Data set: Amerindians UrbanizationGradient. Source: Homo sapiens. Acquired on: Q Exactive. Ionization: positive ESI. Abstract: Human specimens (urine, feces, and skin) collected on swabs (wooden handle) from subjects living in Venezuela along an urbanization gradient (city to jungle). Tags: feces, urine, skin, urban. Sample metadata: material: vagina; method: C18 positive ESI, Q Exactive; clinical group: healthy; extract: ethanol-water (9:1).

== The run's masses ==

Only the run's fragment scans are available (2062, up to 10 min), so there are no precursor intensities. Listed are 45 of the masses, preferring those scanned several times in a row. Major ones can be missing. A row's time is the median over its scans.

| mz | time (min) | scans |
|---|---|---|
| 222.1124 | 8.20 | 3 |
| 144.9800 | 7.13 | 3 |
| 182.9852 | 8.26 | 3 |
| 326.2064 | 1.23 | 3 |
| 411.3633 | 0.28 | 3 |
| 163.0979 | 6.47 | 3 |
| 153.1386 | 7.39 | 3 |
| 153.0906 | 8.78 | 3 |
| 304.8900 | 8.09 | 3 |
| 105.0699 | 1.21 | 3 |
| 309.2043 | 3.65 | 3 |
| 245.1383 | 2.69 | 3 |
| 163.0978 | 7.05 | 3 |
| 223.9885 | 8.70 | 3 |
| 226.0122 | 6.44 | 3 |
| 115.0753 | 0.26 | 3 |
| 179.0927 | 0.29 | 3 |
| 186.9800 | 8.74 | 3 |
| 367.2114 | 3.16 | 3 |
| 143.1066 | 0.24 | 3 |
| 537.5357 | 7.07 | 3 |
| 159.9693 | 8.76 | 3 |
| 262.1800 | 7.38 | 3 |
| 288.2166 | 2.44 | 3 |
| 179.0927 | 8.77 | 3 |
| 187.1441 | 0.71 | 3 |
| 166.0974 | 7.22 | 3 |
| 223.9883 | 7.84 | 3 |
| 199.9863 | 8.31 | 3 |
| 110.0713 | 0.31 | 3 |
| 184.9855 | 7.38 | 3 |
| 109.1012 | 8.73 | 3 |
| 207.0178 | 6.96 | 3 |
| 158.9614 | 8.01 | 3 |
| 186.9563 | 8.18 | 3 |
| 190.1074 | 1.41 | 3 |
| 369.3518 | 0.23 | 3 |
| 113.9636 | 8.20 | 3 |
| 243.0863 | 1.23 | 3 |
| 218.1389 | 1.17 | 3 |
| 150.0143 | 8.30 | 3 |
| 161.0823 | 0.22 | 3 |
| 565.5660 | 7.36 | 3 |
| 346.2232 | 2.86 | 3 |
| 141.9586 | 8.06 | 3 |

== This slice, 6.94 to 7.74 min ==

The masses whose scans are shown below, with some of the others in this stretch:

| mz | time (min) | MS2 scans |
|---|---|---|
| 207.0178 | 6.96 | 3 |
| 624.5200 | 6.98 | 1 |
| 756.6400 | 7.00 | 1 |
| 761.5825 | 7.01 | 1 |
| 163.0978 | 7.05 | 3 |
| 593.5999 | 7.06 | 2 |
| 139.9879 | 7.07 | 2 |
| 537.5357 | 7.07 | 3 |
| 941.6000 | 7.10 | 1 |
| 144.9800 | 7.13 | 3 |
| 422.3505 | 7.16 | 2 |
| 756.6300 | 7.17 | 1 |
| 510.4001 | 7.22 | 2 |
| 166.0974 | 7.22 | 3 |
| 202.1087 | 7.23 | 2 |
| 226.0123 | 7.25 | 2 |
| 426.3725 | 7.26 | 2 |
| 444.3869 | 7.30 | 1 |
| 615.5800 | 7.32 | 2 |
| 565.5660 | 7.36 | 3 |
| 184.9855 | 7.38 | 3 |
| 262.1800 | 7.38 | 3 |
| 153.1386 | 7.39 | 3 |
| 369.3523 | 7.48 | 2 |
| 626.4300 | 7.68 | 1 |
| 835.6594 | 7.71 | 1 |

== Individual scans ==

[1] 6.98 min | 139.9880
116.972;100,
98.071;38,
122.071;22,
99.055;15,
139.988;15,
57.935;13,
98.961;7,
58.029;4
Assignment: Likely inorganic or metal-containing ion. This scan alone may not settle the call. Estimated probability 0.78.

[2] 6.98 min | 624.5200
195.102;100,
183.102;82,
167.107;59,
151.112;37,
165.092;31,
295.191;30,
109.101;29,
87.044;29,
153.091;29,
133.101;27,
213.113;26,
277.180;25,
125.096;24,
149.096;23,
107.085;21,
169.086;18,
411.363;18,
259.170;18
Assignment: Tentative composition C37H70NO6+. Estimated probability 0.52.
Peaks:
  87.044 C4H7O2+
  107.085 C8H11+
  109.101 C8H13+
  125.096 C8H13O+
  133.101 C10H13+
  149.096 C10H13O+
  151.112 C10H15O+
  153.091 C9H13O2+
  165.092 C10H13O2+
  167.107 C10H15O2+
  169.086 C9H13O3+
  183.102 C10H15O3+
  195.102 C11H15O3+
  213.113 C11H17O4+
  259.170 C17H23O2+
  277.180 C17H25O3+
  295.191 C17H27O4+

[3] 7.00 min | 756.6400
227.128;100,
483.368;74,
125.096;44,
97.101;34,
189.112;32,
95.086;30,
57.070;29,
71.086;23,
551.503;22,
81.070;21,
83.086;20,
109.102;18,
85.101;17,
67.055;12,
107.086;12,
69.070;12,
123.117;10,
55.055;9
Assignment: Tentative composition C44H86NO8+.
Peaks:
  55.055 C4H7+
  57.070 C4H9+
  67.055 C5H7+
  69.070 C5H9+
  71.086 C5H11+
  81.070 C6H9+
  83.086 C6H11+
  85.101 C6H13+
  95.086 C7H11+
  97.101 C7H13+
  107.086 C8H11+
  109.102 C8H13+
  123.117 C9H15+
  125.096 C8H13O+
  189.112 C9H17O4+
  227.128 C12H19O4+
  483.368 C28H51O6+
  551.503 C35H67O4+

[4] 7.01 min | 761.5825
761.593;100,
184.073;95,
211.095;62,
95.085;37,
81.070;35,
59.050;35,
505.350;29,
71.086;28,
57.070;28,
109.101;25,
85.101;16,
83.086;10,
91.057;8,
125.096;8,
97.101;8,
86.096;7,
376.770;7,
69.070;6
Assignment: Tentative composition C41H82N2O8P+. Estimated probability 0.87. Class: Glycerophospholipids. This scan alone may not settle the call.
Peaks:
  57.070 C4H9+
  59.050 C3H7O+
  69.070 C5H9+
  71.086 C5H11+
  81.070 C6H9+
  83.086 C6H11+
  85.101 C6H13+
  86.096 C5H12N+
  95.085 C7H11+
  97.101 C7H13+
  109.101 C8H13+
  125.096 C8H13O+
  184.073 C5H15NO4P+

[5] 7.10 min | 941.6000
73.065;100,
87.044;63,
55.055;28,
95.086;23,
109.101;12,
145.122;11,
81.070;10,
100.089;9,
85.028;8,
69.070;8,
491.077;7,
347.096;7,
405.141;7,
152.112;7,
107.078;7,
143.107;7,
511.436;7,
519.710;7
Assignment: Low-mass fragments fit 143.107 C8H15O2+, 109.101 C8H13+, 95.086 C7H11+, 87.044 C4H7O2+, 85.028 C4H5O2+, 81.070 C6H9+, 73.065 C4H9O+, 69.070 C5H9+, 55.055 C4H7+.

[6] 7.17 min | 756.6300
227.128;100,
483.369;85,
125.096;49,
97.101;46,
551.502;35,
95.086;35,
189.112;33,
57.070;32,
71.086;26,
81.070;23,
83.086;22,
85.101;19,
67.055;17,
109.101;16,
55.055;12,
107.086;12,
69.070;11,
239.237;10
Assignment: C44H86NO8+; most likely C44H82O8 as [M+NH4]+. No structure assigned. Estimated probability 0.99. Class: Glycerolipids.
Structure candidates for C44H82O8 [M+NH4]+, most likely first:
  CCCCCCCCCCCCCCCC(=O)OCC(COC(=O)CCCCCCCCCCCCCCC)OC(=O)CC(C)CCC(C)C(=O)O 0.05
  other 0.95
Peaks:
  55.055 C4H7+
  57.070 C4H9+
  67.055 C5H7+
  69.070 C5H9+
  71.086 C5H11+
  81.070 C6H9+
  83.086 C6H11+
  85.101 C6H13+
  95.086 C7H11+
  97.101 C7H13+
  107.086 C8H11+
  109.101 C8H13+
  125.096 C8H13O+
  189.112 C9H17O4+
  227.128 C12H19O4+
  239.237 C16H31O+
  483.369 C28H51O6+
  551.502 C35H67O4+

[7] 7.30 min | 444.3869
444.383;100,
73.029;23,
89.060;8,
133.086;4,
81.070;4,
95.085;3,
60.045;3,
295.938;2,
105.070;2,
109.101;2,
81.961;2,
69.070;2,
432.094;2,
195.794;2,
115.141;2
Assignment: Low-mass fragments fit 109.101 C8H13+, 105.070 C8H9+, 95.085 C7H11+, 89.060 C4H9O2+, 81.070 C6H9+, 73.029 C3H5O2+, 69.070 C5H9+, 60.045 C2H6NO+.

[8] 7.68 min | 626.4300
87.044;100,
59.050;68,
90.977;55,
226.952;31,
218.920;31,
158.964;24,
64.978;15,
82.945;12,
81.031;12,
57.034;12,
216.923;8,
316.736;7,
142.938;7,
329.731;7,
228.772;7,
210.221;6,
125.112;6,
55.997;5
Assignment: Low-mass fragments fit 87.044 C4H7O2+, 59.050 C3H7O+, 57.034 C3H5O+.

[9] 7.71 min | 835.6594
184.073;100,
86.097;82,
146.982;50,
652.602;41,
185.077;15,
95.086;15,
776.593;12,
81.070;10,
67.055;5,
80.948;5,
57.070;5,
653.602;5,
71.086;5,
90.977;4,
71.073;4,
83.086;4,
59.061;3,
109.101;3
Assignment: Low-mass fragments fit 95.086 C7H11+, 86.097 C5H12N+, 81.070 C6H9+, 67.055 C5H7+, 57.070 C4H9+.

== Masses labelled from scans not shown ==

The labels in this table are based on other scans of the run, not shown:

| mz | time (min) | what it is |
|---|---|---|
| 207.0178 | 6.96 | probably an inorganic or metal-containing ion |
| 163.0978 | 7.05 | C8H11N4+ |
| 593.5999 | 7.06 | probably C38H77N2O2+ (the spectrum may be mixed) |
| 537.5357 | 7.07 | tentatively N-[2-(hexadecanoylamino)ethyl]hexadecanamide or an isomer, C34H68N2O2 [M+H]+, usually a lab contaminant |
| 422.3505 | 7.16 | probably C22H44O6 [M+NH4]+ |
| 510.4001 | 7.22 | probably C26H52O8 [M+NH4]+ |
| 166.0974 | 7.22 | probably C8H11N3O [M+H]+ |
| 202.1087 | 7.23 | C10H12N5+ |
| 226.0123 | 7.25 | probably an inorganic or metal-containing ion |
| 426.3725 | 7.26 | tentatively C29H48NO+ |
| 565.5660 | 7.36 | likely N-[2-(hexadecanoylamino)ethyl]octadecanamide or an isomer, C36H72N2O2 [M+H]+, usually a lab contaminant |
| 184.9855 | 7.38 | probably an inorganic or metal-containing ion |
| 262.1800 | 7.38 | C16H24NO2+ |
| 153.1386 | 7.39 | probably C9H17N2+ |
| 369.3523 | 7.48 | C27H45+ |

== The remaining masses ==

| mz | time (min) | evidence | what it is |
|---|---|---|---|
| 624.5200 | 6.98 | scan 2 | tentatively C37H70NO6+ |
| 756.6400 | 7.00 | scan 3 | tentatively C44H86NO8+ |
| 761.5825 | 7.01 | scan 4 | tentatively C41H82N2O8P+ |
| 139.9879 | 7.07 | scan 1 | probably an inorganic or metal-containing ion |
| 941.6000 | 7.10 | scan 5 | unlabelled |
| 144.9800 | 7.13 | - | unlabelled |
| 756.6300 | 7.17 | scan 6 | probably C44H82O8 [M+NH4]+ |
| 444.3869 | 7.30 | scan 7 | unlabelled |
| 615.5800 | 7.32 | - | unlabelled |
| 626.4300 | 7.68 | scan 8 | unlabelled |
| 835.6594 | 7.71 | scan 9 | unlabelled |